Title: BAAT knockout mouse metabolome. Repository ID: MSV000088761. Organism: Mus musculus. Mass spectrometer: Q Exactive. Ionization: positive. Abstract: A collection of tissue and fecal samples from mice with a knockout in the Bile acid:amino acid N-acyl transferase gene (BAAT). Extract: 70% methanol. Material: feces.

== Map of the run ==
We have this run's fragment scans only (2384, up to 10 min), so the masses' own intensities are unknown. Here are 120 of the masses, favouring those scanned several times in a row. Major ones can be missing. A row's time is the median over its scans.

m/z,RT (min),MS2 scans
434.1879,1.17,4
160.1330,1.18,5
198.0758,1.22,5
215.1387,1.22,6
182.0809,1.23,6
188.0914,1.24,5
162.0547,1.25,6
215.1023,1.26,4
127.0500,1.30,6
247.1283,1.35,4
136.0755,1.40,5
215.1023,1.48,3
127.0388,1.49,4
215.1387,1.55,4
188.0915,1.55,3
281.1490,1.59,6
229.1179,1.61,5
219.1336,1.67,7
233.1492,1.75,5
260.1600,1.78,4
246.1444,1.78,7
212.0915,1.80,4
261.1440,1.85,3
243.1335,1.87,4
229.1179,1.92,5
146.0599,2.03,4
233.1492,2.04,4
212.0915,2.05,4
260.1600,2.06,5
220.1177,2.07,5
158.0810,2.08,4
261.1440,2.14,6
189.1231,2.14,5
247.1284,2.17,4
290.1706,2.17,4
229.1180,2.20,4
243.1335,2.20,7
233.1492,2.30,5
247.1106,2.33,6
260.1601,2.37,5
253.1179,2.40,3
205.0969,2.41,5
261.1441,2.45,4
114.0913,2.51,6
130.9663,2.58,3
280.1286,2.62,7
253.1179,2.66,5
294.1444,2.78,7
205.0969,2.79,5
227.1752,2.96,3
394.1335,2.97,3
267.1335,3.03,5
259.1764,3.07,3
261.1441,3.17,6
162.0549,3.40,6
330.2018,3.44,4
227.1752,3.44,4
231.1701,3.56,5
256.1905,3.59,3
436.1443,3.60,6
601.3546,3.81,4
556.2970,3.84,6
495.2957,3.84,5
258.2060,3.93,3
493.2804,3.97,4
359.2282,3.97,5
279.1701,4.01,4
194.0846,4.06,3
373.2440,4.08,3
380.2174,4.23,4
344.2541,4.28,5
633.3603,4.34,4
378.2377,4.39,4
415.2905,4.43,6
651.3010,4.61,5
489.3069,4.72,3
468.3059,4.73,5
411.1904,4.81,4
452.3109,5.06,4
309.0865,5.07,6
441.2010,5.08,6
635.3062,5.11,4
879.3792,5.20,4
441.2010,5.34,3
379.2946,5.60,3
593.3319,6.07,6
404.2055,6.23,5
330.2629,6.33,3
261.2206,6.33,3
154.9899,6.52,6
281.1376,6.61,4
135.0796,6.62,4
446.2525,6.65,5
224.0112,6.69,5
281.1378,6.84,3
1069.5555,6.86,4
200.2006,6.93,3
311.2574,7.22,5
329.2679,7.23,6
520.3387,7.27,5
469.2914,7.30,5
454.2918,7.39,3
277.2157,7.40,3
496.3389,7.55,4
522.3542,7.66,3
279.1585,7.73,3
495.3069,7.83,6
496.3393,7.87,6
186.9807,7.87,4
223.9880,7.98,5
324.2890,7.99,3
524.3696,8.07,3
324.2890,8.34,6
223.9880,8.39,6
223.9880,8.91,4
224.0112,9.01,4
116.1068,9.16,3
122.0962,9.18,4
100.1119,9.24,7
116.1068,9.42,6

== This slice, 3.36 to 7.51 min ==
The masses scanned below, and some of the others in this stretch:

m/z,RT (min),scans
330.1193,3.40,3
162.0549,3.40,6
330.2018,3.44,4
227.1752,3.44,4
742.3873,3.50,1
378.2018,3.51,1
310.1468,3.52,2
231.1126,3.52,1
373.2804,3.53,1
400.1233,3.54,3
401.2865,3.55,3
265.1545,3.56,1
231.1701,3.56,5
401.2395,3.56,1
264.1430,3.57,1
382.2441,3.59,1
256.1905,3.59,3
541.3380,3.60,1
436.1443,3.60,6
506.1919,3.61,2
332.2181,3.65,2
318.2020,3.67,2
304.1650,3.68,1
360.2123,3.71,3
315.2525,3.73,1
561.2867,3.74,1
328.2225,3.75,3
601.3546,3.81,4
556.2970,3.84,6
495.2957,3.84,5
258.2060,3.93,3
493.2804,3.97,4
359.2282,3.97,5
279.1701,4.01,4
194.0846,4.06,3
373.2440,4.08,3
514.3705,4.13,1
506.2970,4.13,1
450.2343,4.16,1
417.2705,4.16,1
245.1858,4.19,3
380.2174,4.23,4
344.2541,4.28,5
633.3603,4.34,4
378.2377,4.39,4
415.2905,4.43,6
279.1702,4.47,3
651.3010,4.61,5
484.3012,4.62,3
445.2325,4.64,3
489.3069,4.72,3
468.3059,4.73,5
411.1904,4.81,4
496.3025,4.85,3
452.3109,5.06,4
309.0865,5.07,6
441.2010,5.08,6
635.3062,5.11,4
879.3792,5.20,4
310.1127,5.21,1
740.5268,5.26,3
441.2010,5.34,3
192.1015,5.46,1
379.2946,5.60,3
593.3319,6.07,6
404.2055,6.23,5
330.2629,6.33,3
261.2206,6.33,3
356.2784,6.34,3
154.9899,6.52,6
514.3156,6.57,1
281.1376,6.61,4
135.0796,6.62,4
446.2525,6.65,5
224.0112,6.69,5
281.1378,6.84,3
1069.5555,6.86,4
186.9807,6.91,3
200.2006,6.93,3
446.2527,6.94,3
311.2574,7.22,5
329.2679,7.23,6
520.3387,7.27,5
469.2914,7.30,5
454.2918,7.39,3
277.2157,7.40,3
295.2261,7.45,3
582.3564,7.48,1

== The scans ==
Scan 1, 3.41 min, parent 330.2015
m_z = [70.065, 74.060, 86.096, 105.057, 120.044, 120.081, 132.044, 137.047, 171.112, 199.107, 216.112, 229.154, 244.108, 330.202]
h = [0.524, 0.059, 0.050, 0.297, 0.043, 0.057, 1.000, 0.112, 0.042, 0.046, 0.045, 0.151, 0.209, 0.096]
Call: C15H28N3O5+; most likely C15H27N3O5 as [M+H]+. No structure assigned. Confidence 0.95. Likely class: Carboxylic acids and derivatives.
Chance of each structure for C15H27N3O5 [M+H]+: 9% Thr-Leu-Pro, CC(C)CC(NC(=O)C(N)C(C)O)C(=O)N1CCCC1C(=O)O; 9% Thr-Ile-Pro, CCC(C)C(NC(=O)C(N)C(C)O)C(=O)N1CCCC1C(=O)O; 82% something else
Peak formulas, by exact mass: 70.065: C4H8N+; 74.060: C3H8NO+; 86.096: C5H12N+; 105.057: C7H7N+•; 120.044: C7H6NO+; 120.081: C8H10N+; 132.044: C8H6NO+; 137.047: C7H7NO2+•; 171.112: C8H15N2O2+; 199.107: C9H15N2O3+; 216.112: C12H14N3O+; 229.154: C11H21N2O3+; 330.202: precursor

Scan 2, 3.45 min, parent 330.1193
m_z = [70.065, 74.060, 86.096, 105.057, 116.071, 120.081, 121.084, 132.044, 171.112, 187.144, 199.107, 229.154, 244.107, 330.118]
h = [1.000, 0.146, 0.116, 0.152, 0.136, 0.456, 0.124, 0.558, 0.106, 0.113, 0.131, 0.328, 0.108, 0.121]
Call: C15H16N5O4+; most likely C15H15N5O4 as [M+H]+. No structure assigned. Confidence 0.73.
Peak formulas, by exact mass: 70.065: C4H8N+; 74.060: C3H8NO+; 105.057: C7H7N+•; 116.071: C5H10NO2+; 120.081: C8H10N+; 132.044: C8H6NO+; 244.107: C13H14N3O2+; 330.118: precursor

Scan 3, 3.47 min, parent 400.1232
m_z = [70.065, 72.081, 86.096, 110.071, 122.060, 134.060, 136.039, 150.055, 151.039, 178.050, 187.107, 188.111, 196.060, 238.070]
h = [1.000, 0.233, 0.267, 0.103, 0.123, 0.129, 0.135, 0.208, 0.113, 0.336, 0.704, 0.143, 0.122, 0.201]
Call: Ion formula C17H22NO10+; adduct and structure open. Confidence 1.00.
Peak formulas, by exact mass: 70.065: C4H8N+; 72.081: C4H10N+; 86.096: C5H12N+; 122.060: C7H8NO+; 134.060: C8H8NO+; 136.039: C7H6NO2+; 150.055: C8H8NO2+; 151.039: C8H7O3+; 178.050: C9H8NO3+; 196.060: C9H10NO4+; 238.070: C11H12NO5+

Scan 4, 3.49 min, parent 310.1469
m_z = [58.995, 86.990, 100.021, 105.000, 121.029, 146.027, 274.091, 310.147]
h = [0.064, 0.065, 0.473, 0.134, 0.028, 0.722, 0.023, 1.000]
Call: Candidate ion formulas, none certain: C16H24NO3S+, score 0.86. Top candidate: [M+H]+ of C16H23NO3S. Under C16H24NO3S+: assigned product ions: 146.027 C5H8NO2S+, 105.000 C3H5O2S+, 100.021 C4H6NS+, 86.990 C3H3OS+, 58.995 C2H3S+.

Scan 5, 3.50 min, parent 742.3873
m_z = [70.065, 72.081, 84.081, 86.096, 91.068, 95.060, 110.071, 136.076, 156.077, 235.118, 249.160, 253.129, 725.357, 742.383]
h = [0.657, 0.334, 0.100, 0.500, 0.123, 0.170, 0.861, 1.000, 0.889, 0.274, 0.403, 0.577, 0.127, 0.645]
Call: C35H52N9O9+; most likely C35H51N9O9 as [M+H]+. No structure assigned. Confidence 0.79. Likely class: Carboxylic acids and derivatives.
Peak formulas, by exact mass: 70.065: C4H8N+; 72.081: C4H10N+; 84.081: C5H10N+; 86.096: C5H12N+; 95.060: C5H7N2+; 110.071: C5H8N3+; 136.076: C8H10NO+; 156.077: C6H10N3O2+; 235.118: C11H15N4O2+; 249.160: C14H21N2O2+; 253.129: C11H17N4O3+; 742.383: precursor

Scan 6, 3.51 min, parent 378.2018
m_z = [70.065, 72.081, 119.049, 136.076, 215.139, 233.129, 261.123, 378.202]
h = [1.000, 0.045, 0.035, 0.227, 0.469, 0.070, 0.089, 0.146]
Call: [M+H]+ of C19H27N3O5; a weak lead is Tyr-Pro-Val, CC(C)C(NC(=O)C1CCCN1C(=O)C(N)Cc1ccc(O)cc1)C(=O)O or something close to it. Confidence 0.70. Likely class: Carboxylic acids and derivatives.
Peak formulas, by exact mass: 70.065: C4H8N+; 72.081: C4H10N+; 136.076: C8H10NO+; 215.139: C10H19N2O3+; 233.129: C13H17N2O2+; 261.123: C14H17N2O3+; 378.202: precursor

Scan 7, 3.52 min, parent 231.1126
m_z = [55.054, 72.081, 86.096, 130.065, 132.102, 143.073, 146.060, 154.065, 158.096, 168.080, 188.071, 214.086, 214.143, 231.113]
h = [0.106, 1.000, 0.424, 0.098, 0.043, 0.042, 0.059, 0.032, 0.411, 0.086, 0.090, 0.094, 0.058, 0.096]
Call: Likely Tetrahydroharman-3-carboxylic acid, CC1NC(C(=O)O)Cc2c1[nH]c1ccccc21 (C13H14N2O2, [M+H]+). Confidence 0.78.
Chance of each structure for C13H14N2O2 [M+H]+: 78% Tetrahydroharman-3-carboxylic acid, CC1NC(C(=O)O)Cc2c1[nH]c1ccccc21; 4% CC1c2c([nH]c3ccccc23)CNC1C(=O)O; 18% something else
Peak formulas, by exact mass: 55.054: C4H7+; 72.081: C4H10N+; 130.065: C9H8N+ indolylmethyl (quinolinium); 146.060: C9H8NO+; 158.096: C11H12N+; 168.080: C12H10N+; 188.071: C11H10NO2+; 214.086: C13H12NO2+; 231.113: precursor

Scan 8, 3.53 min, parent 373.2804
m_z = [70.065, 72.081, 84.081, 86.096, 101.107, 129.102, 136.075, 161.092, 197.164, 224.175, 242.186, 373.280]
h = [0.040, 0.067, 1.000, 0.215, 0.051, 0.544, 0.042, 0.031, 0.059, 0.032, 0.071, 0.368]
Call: [M+H]+ of C18H36N4O4; a weak lead is Leu-Lys-Leu, CC(C)CC(N)C(=O)NC(CCCCN)C(=O)NC(CC(C)C)C(=O)O or something close to it. Confidence 0.52. Likely class: Polypeptides.
Peak formulas, by exact mass: 72.081: C4H10N+; 84.081: C5H10N+; 86.096: C5H12N+; 101.107: C5H13N2+; 129.102: C6H13N2O+; 136.075: C8H10NO+; 197.164: C11H21N2O+; 242.186: C12H24N3O2+; 373.280: precursor

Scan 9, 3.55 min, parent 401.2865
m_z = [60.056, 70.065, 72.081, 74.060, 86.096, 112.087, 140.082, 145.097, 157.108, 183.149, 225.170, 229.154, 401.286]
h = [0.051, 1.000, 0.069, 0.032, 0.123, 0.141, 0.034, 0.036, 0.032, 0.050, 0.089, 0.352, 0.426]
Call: C18H37N6O4+; most likely C18H36N6O4 as [M+H]+. No structure assigned. Confidence 0.97.
Chance of each structure for C18H36N6O4 [M+H]+: 8% Arg-Ile-Ile, CCC(C)C(NC(=O)C(NC(=O)C(N)CCCN=C(N)N)C(C)CC)C(=O)O; 3% Arg-Leu-Ile, CCC(C)C(NC(=O)C(CC(C)C)NC(=O)C(N)CCCN=C(N)N)C(=O)O; 89% something else
Peak formulas, by exact mass: 70.065: C4H8N+; 72.081: C4H10N+; 86.096: C5H12N+; 112.087: C5H10N3+; 183.149: C10H19N2O+; 225.170: C11H21N4O+; 229.154: C11H21N2O3+; 401.286: precursor

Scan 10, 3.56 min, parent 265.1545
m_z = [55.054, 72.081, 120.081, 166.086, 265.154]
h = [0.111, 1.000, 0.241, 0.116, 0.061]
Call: [M+H]+ of C14H20N2O3; probably Valylphenylalanine, CC(C)C(N)C(=O)NC(Cc1ccccc1)C(=O)O or a near isomer. Confidence 0.77. Likely class: Carboxylic acids and derivatives.
Peak formulas, by exact mass: 55.054: C4H7+; 72.081: C4H10N+; 120.081: C8H10N+; 166.086: C9H12NO2+; 265.154: precursor

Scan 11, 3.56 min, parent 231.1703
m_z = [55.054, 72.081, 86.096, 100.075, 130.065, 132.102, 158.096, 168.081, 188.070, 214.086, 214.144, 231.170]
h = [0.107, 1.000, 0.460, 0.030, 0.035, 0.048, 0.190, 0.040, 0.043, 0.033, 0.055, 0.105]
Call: C11H23N2O3+; most likely C11H22N2O3 as [M+H]+. No structure assigned. Confidence 0.99. Likely class: Carboxylic acids and derivatives.
Chance of each structure for C11H22N2O3 [M+H]+: 20% Valylleucine, CC(C)CC(NC(=O)C(N)C(C)C)C(=O)O; 8% ValylIsoleucine, CCC(C)C(NC(=O)C(N)C(C)C)C(=O)O; 5% 2-(5-aminopentanoylamino)-4-methylpentanoic acid, CC(C)CC(NC(=O)CCCCN)C(=O)O; 67% something else
Peak formulas, by exact mass: 55.054: C4H7+; 72.081: C4H10N+; 86.096: C5H12N+; 132.102: C6H14NO2+; 214.144: C11H20NO3+; 231.170: precursor

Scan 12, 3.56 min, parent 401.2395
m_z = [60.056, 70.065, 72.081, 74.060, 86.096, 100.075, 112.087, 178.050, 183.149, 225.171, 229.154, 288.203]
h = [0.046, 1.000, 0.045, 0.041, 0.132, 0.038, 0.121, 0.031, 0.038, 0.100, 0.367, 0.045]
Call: C18H33N4O6+; most likely C18H32N4O6 as [M+H]+. No structure assigned. Confidence 0.85.
Peak formulas, by exact mass: 70.065: C4H8N+; 72.081: C4H10N+; 74.060: C3H8NO+; 86.096: C5H12N+; 112.087: C5H10N3+; 225.171: C11H21N4O+; 229.154: C11H21N2O3+

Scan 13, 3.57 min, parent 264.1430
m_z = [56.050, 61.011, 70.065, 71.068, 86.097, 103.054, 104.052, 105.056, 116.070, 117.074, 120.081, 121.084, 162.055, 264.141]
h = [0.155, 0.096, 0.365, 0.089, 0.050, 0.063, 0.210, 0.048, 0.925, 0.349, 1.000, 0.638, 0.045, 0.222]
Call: Fragments with one fitting formula: 120.081 C8H10N+, 116.070 C5H10NO2+, 103.054 C8H7+, 86.097 C5H12N+, 70.065 C4H8N+, 56.050 C3H6N+. Possible markers: 120.081 (phenylalanine immonium), 70.065 (proline immonium).

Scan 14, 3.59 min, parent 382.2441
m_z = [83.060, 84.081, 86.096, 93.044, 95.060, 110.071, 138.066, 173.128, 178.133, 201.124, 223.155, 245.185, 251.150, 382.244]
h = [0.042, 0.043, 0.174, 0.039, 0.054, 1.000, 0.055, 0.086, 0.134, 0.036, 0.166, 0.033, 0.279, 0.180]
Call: C18H32N5O4+; most likely C18H31N5O4 as [M+H]+. No structure assigned. Confidence 0.96. Likely class: Polypeptides.
Chance of each structure for C18H31N5O4 [M+H]+: 15% CC(C)CC(N)C(=O)NC(Cc1cnc[nH]1)C(=O)NC(CC(C)C)C(=O)O; 9% CCC(C)C(NC(=O)C(Cc1cnc[nH]1)NC(=O)C(N)CC(C)C)C(=O)O; 5% CCC(C)C(N)C(=O)NC(Cc1cnc[nH]1)C(=O)NC(CC(C)C)C(=O)O; 4% CCC(C)C(N)C(=O)NC(Cc1cnc[nH]1)C(=O)NC(C(=O)O)C(C)CC; 67% something else
Peak formulas, by exact mass: 83.060: C4H7N2+; 84.081: C5H10N+; 86.096: C5H12N+; 95.060: C5H7N2+; 110.071: C5H8N3+; 138.066: C6H8N3O+; 173.128: C8H17N2O2+; 178.133: C10H16N3+; 223.155: C11H19N4O+; 251.150: C12H19N4O2+; 382.244: precursor

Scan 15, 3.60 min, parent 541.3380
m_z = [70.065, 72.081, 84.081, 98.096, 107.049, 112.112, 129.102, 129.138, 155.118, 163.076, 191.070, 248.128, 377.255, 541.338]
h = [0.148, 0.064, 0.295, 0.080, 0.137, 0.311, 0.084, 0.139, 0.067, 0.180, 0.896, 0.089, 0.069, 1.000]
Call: C30H45N4O5+; most likely C30H44N4O5 as [M+H]+. No structure assigned. Confidence 0.88.
Chance of each structure for C30H44N4O5 [M+H]+: 6% COc1ccc(C=CC(=O)NCCCNCCCCNCCCNC(=O)CCc2ccc(O)cc2)cc1OC (in silico); 4% COc1ccc(C=CC(=O)NCCCNCCCCN(CCCN)C(=O)CCc2ccc(O)cc2)cc1OC (in silico); 90% something else
Peak formulas, by exact mass: 70.065: C4H8N+; 72.081: C4H10N+; 84.081: C5H10N+; 98.096: C6H12N+; 107.049: C7H7O+; 112.112: C7H14N+; 129.102: C6H13N2O+; 129.138: C7H17N2+; 155.118: C8H15N2O+; 163.076: C10H11O2+; 191.070: C11H11O3+; 248.128: C14H18NO3+; 541.338: precursor

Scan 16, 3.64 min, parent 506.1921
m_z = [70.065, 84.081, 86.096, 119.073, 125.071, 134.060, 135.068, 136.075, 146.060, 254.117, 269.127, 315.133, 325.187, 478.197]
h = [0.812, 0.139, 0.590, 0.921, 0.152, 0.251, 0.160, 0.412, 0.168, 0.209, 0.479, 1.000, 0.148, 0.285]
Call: Tentative composition C27H28N3O7+. Confidence 0.76. Likely class: Carboxylic acids and derivatives.
Chance of each structure for C27H27N3O7 [M+H]+: 12% NC1Cc2ccc(O)c(c2)Oc2ccc(cc2)CC(C(=O)O)NC(=O)C(Cc2ccc(O)cc2)NC1=O (in silico); 88% something else
Peak formulas, by exact mass: 70.065: C4H8N+; 84.081: C5H10N+; 86.096: C5H12N+; 119.073: C8H9N+•; 125.071: C6H9N2O+; 134.060: C8H8NO+; 135.068: C8H9NO+•; 136.075: C8H10NO+; 146.060: C9H8NO+; 254.117: C16H16NO2+; 269.127: C16H17N2O2+; 315.133: C17H19N2O4+; 478.197: C26H28N3O6+

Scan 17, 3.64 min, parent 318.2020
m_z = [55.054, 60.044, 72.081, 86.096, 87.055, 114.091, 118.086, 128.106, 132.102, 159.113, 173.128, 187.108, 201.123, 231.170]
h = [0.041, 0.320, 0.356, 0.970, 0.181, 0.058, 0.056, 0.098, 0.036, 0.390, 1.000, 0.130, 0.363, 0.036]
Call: C14H28N3O5+; most likely C14H27N3O5 as [M+H]+. No structure assigned. Confidence 0.98. Likely class: Carboxylic acids and derivatives.
Chance of each structure for C14H27N3O5 [M+H]+: 20% Ser-Val-Ile, CCC(C)C(NC(=O)C(NC(=O)C(N)CO)C(C)C)C(=O)O; 15% Ser-Val-Leu, CC(C)CC(NC(=O)C(NC(=O)C(N)CO)C(C)C)C(=O)O; 7% Ser-Leu-Val, CC(C)CC(NC(=O)C(N)CO)C(=O)NC(C(=O)O)C(C)C; 58% something else
Peak formulas, by exact mass: 55.054: C4H7+; 60.044: C2H6NO+; 72.081: C4H10N+; 86.096: C5H12N+; 87.055: C3H7N2O+; 114.091: C6H12NO+; 118.086: C5H12NO2+; 128.106: C7H14NO+; 159.113: C7H15N2O2+; 173.128: C8H17N2O2+; 187.108: C8H15N2O3+; 201.123: C9H17N2O3+

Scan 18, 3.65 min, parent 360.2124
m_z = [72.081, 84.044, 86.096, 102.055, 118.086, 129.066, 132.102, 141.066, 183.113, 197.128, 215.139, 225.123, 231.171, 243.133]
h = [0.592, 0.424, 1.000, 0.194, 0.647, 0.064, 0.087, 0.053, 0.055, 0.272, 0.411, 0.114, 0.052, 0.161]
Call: [M+H]+ of C16H29N3O6; a weak lead is Glu-Ile-Val, CCC(C)C(NC(=O)C(N)CCC(=O)O)C(=O)NC(C(=O)O)C(C)C or something close to it. Confidence 0.51.
Chance of each structure for C16H29N3O6 [M+H]+: 34% Glu-Ile-Val, CCC(C)C(NC(=O)C(N)CCC(=O)O)C(=O)NC(C(=O)O)C(C)C; 9% Glu-Leu-Val, CC(C)CC(NC(=O)C(N)CCC(=O)O)C(=O)NC(C(=O)O)C(C)C; 57% something else
Peak formulas, by exact mass: 72.081: C4H10N+; 84.044: C4H6NO+; 86.096: C5H12N+; 102.055: C4H8NO2+; 118.086: C5H12NO2+; 129.066: C5H9N2O2+; 132.102: C6H14NO2+; 141.066: C6H9N2O2+; 183.113: C9H15N2O2+; 197.128: C10H17N2O2+; 215.139: C10H19N2O3+; 225.123: C11H17N2O3+; 231.171: C11H23N2O3+; 243.133: C11H19N2O4+

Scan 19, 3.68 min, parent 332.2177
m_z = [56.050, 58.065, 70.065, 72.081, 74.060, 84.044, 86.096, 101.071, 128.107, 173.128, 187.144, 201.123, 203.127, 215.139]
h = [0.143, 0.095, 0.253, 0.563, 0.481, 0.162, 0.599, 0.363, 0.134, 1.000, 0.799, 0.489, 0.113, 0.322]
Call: C15H30N3O5+; most likely C15H29N3O5 as [M+H]+. No structure assigned. Confidence 0.96.
Chance of each structure for C15H29N3O5 [M+H]+: 20% Thr-Val-Leu, CC(C)CC(NC(=O)C(NC(=O)C(N)C(C)O)C(C)C)C(=O)O; 14% Thr-Val-Ile, CCC(C)C(NC(=O)C(NC(=O)C(N)C(C)O)C(C)C)C(=O)O; 66% something else
Peak formulas, by exact mass: 56.050: C3H6N+; 58.065: C3H8N+; 70.065: C4H8N+; 72.081: C4H10N+; 74.060: C3H8NO+; 84.044: C4H6NO+; 86.096: C5H12N+; 101.071: C4H9N2O+; 128.107: C7H14NO+; 173.128: C8H17N2O2+; 187.144: C9H19N2O2+; 201.123: C9H17N2O3+; 215.139: C10H19N2O3+

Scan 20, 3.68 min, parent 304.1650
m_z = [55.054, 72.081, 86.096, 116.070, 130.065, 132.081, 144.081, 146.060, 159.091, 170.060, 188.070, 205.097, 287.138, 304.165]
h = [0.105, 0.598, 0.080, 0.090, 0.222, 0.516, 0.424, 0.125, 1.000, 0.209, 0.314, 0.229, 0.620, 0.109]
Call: [M+H]+ of C16H21N3O3; probably tryptophylvaline, CC(C)C(NC(=O)C(N)Cc1c[nH]c2ccccc12)C(=O)O or a near isomer. Confidence 0.73. Likely class: Carboxylic acids and derivatives.
Peak formulas, by exact mass: 55.054: C4H7+; 72.081: C4H10N+; 86.096: C5H12N+; 116.070: C5H10NO2+; 130.065: C9H8N+; 132.081: C9H10N+; 144.081: C10H10N+; 146.060: C9H8NO+; 159.091: C10H11N2+; 170.060: C11H8NO+; 188.070: C11H10NO2+; 205.097: C11H13N2O2+; 287.138: C16H19N2O3+; 304.165: precursor

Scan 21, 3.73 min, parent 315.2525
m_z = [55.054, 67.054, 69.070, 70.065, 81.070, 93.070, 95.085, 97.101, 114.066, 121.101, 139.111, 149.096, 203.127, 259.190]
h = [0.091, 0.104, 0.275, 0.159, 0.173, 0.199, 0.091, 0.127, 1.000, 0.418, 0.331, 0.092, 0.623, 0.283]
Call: Losses from the precursor: C4H8 to 259.190. Fragments with one fitting formula: 139.111 C9H15O+, 114.066 C4H8N3O+, 97.101 C7H13+, 95.085 C7H11+, 93.070 C7H9+, 81.070 C6H9+, 70.065 C4H8N+, 69.070 C5H9+, 67.054 C5H7+, 55.054 C4H7+. Possible markers: 70.065 (proline immonium).

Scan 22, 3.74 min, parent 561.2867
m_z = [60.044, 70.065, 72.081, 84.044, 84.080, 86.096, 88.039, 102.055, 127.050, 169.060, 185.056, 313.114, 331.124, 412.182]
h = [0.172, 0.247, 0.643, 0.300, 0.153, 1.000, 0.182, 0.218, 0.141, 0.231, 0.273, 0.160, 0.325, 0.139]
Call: Tentative composition C23H41N6O10+. Confidence 0.52.
Peak formulas, by exact mass: 60.044: C2H6NO+; 70.065: C4H8N+; 72.081: C4H10N+; 84.044: C4H6NO+; 84.080: C5H10N+; 86.096: C5H12N+; 88.039: C3H6NO2+; 102.055: C4H8NO2+; 127.050: C5H7N2O2+; 169.060: C7H9N2O3+; 185.056: C7H9N2O4+; 313.114: C12H17N4O6+; 331.124: C12H19N4O7+; 412.182: C17H26N5O7+

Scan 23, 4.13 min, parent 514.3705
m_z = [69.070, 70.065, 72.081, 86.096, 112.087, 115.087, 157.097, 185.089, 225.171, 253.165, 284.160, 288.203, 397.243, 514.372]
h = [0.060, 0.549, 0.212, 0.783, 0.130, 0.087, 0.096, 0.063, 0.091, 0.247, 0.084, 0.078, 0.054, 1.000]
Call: C24H48N7O5+; most likely C24H47N7O5 as [M+H]+. No structure assigned. Confidence 0.92.
Peak formulas, by exact mass: 69.070: C5H9+; 70.065: C4H8N+; 72.081: C4H10N+; 86.096: C5H12N+; 112.087: C5H10N3+; 115.087: C5H11N2O+; 157.097: C7H13N2O2+; 225.171: C11H21N4O+; 253.165: C12H21N4O2+; 284.160: C13H22N3O4+; 288.203: C12H26N5O3+; 397.243: C19H33N4O5+; 514.372: precursor

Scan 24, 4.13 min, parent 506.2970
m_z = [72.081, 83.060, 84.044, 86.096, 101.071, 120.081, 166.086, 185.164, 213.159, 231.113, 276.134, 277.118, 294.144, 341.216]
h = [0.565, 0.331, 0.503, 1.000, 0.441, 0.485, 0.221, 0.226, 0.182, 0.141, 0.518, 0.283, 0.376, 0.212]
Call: C25H40N5O6+; most likely C25H39N5O6 as [M+H]+. No structure assigned. Confidence 0.99.
Chance of each structure for C25H39N5O6 [M+H]+: 20% CCC(C)C(N)C(=O)NC(C(=O)NC(CCC(N)=O)C(=O)NC(Cc1ccccc1)C(=O)O)C(C)C (in silico); 80% something else
Peak formulas, by exact mass: 72.081: C4H10N+; 83.060: C4H7N2+; 84.044: C4H6NO+; 86.096: C5H12N+; 101.071: C4H9N2O+; 120.081: C8H10N+; 166.086: C9H12NO2+; 185.164: C10H21N2O+; 213.159: C11H21N2O2+; 231.113: C13H15N2O2+; 276.134: C14H18N3O3+; 277.118: C14H17N2O4+; 294.144: C14H20N3O4+; 341.216: C16H29N4O4+

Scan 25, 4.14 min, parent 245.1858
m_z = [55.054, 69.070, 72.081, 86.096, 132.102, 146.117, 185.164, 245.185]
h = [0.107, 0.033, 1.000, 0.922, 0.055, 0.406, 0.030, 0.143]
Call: C12H25N2O3+; most likely C12H24N2O3 as [M+H]+. No structure assigned. Confidence 1.00. Likely class: Carboxylic acids and derivatives.
Peak formulas, by exact mass: 55.054: C4H7+; 72.081: C4H10N+; 86.096: C5H12N+; 132.102: C6H14NO2+; 146.117: C7H16NO2+; 245.185: precursor

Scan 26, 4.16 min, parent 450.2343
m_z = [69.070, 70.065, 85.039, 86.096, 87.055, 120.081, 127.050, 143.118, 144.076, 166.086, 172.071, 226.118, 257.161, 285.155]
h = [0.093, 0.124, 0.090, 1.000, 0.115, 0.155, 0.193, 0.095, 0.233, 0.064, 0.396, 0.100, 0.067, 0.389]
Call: C21H32N5O6+; most likely C21H31N5O6 as [M+H]+. No structure assigned. Confidence 0.98. Likely class: Polypeptides.
Peak formulas, by exact mass: 69.070: C5H9+; 70.065: C4H8N+; 85.039: C3H5N2O+; 86.096: C5H12N+; 87.055: C3H7N2O+; 120.081: C8H10N+; 127.050: C5H7N2O2+; 143.118: C7H15N2O+; 144.076: C5H10N3O2+; 166.086: C9H12NO2+; 172.071: C6H10N3O3+; 226.118: C10H16N3O3+; 257.161: C11H21N4O3+; 285.155: C12H21N4O4+

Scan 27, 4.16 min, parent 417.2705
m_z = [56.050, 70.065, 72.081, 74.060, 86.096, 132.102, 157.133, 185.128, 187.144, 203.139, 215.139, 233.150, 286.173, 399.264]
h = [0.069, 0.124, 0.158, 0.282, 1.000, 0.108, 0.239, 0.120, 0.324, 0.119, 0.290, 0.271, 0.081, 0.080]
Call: C19H37N4O6+; most likely C19H36N4O6 as [M+H]+. No structure assigned. Confidence 0.99.
Peak formulas, by exact mass: 56.050: C3H6N+; 70.065: C4H8N+; 72.081: C4H10N+; 74.060: C3H8NO+; 86.096: C5H12N+; 132.102: C6H14NO2+; 157.133: C8H17N2O+; 185.128: C9H17N2O2+; 187.144: C9H19N2O2+; 203.139: C9H19N2O3+; 215.139: C10H19N2O3+

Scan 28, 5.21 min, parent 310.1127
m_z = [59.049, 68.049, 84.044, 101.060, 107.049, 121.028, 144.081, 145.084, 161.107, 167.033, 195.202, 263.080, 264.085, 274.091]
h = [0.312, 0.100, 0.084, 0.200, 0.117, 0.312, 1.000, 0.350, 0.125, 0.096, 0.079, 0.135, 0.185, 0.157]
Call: C11H20NO9+; most likely C11H19NO9 as [M+H]+. No structure assigned. Confidence 0.93. Likely class: Organooxygen compounds.
Chance of each structure for C11H19NO9 [M+H]+: 26% N-acetylneuraminate, CC(=O)NC1C(O)CC(O)(C(=O)O)OC1C(O)C(O)CO; 17% CC(=O)NC(C(O)C(O)CO)C1OC(O)(C(=O)O)CC1O; 10% Aceneuramic acid, CC(=O)NC(C(O)CC(=O)C(=O)O)C(O)C(O)C(O)CO; 4% CC(=O)NC1C(O)CC2(OC1C(O)C(O)CO)OC2(O)O; 43% something else
Peak formulas, by exact mass: 59.049: C3H7O+; 68.049: C4H6N+; 84.044: C4H6NO+; 101.060: C5H9O2+; 107.049: C7H7O+; 121.028: C7H5O2+; 144.081: C10H10N+; 167.033: C8H7O4+; 274.091: C11H16NO7+

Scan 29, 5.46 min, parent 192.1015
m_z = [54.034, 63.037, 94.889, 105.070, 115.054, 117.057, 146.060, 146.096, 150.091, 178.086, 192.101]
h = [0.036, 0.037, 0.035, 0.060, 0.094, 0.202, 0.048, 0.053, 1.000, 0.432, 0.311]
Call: Ion formula C11H14NO2+; adduct and structure open. Confidence 1.00. Likely class: Pyridines and derivatives.
Peak formulas, by exact mass: 105.070: C8H9+; 115.054: C9H7+; 117.057: C8H7N+•; 146.060: C9H8NO+; 146.096: C10H12N+; 150.091: C9H12NO+; 178.086: C10H12NO2+; 192.101: precursor

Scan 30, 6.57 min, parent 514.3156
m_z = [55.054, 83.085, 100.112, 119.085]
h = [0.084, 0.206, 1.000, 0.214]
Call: Tentative composition C30H44NO6+. Confidence 0.81.
Peak formulas, by exact mass: 55.054: C4H7+; 83.085: C6H11+; 100.112: C6H14N+; 119.085: C9H11+

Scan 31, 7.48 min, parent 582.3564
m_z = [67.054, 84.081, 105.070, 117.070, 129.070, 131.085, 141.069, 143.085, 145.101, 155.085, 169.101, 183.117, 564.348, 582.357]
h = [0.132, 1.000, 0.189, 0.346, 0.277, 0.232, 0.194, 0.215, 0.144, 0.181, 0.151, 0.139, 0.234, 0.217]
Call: Precursor ion composition C38H48NO4+; no structure assigned.
Peak formulas, by exact mass: 67.054: C5H7+; 84.081: C5H10N+; 105.070: C8H9+; 117.070: C9H9+; 129.070: C10H9+; 131.085: C10H11+; 141.069: C11H9+; 143.085: C11H11+; 145.101: C11H13+; 155.085: C12H11+; 169.101: C13H13+; 183.117: C14H15+; 564.348: C38H46NO3+; 582.357: precursor

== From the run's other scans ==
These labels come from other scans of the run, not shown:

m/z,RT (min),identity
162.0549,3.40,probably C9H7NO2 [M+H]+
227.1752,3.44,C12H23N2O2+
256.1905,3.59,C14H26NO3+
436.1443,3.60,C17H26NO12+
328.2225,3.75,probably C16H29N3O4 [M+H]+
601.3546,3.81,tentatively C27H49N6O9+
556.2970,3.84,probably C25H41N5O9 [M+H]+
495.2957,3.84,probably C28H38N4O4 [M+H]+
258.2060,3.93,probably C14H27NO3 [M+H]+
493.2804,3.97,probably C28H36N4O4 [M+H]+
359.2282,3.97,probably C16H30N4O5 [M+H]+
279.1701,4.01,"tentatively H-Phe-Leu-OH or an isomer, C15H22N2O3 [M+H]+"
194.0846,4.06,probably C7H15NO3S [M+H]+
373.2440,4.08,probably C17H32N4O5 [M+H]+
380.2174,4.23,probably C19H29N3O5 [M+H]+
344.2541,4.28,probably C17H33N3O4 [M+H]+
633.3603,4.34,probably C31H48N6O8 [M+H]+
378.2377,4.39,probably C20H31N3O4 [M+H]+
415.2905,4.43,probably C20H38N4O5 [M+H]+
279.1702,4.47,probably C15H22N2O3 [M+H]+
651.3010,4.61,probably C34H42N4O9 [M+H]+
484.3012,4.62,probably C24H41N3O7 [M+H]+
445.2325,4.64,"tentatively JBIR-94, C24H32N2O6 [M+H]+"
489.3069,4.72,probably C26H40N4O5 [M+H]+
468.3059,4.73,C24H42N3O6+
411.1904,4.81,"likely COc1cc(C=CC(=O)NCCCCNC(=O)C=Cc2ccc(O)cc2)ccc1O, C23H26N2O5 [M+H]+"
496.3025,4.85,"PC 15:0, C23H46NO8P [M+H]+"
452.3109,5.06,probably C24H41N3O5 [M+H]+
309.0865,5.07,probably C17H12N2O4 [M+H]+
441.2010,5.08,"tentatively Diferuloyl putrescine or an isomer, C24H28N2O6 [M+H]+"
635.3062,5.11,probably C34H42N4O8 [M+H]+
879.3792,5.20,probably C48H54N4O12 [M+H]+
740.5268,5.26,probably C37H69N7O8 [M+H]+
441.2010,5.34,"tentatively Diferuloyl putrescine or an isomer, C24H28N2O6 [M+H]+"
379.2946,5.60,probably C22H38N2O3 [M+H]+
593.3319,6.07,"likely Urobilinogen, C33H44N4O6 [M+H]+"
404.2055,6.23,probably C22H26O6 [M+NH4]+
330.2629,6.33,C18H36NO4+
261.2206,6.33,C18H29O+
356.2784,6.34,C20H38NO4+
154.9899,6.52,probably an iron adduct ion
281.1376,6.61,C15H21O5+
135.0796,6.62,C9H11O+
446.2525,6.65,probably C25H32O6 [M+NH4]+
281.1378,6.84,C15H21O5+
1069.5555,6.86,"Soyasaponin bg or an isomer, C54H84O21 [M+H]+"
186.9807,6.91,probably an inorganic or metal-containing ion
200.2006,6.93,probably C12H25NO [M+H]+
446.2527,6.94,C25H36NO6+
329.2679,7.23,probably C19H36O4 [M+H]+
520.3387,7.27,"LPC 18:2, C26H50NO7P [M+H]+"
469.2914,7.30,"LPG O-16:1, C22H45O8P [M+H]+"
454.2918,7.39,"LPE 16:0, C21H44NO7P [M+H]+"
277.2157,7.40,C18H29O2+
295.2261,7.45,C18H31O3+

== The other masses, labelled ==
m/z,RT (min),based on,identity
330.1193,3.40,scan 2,probably C15H15N5O4 [M+H]+
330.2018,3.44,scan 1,probably C15H27N3O5 [M+H]+
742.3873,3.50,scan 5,probably C35H51N9O9 [M+H]+
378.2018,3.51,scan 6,"tentatively Tyr-Pro-Val or an isomer, C19H27N3O5 [M+H]+"
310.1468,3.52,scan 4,not assigned
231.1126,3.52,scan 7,"likely Tetrahydroharman-3-carboxylic acid, C13H14N2O2 [M+H]+"
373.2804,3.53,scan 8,"tentatively Leu-Lys-Leu or an isomer, C18H36N4O4 [M+H]+"
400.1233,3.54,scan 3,C17H22NO10+
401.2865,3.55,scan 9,probably C18H36N6O4 [M+H]+
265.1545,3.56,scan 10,"likely Valylphenylalanine or an isomer, C14H20N2O3 [M+H]+"
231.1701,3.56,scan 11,probably C11H22N2O3 [M+H]+
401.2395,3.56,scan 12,probably C18H32N4O6 [M+H]+
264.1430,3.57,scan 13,not assigned
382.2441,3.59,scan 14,probably C18H31N5O4 [M+H]+
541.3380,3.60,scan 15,probably C30H44N4O5 [M+H]+
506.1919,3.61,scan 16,tentatively C27H28N3O7+
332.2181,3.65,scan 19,probably C15H29N3O5 [M+H]+
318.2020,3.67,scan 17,probably C14H27N3O5 [M+H]+
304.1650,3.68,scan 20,"likely tryptophylvaline or an isomer, C16H21N3O3 [M+H]+"
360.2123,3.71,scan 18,"tentatively Glu-Ile-Val or an isomer, C16H29N3O6 [M+H]+"
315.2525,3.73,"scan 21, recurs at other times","not assigned (perhaps background, or a peak's tail)"
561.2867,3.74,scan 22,tentatively C23H41N6O10+
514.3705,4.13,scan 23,probably C24H47N7O5 [M+H]+
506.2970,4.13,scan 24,probably C25H39N5O6 [M+H]+
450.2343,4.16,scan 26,probably C21H31N5O6 [M+H]+
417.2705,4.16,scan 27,probably C19H36N4O6 [M+H]+
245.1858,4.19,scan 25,probably C12H24N2O3 [M+H]+
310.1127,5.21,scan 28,probably C11H19NO9 [M+H]+
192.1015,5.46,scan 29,C11H14NO2+
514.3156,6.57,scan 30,tentatively C30H44NO6+
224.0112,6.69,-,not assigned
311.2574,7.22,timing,probably [M+H-H2O]+ of the molecule that gives 329.2679 (C19H36O4)
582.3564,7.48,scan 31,C38H48NO4+

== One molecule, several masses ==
- At 7.23 min, 2 masses probably come from one molecule, C19H36O4: 329.2679 [M+H]+ and 311.2574 [M+H-H2O]+.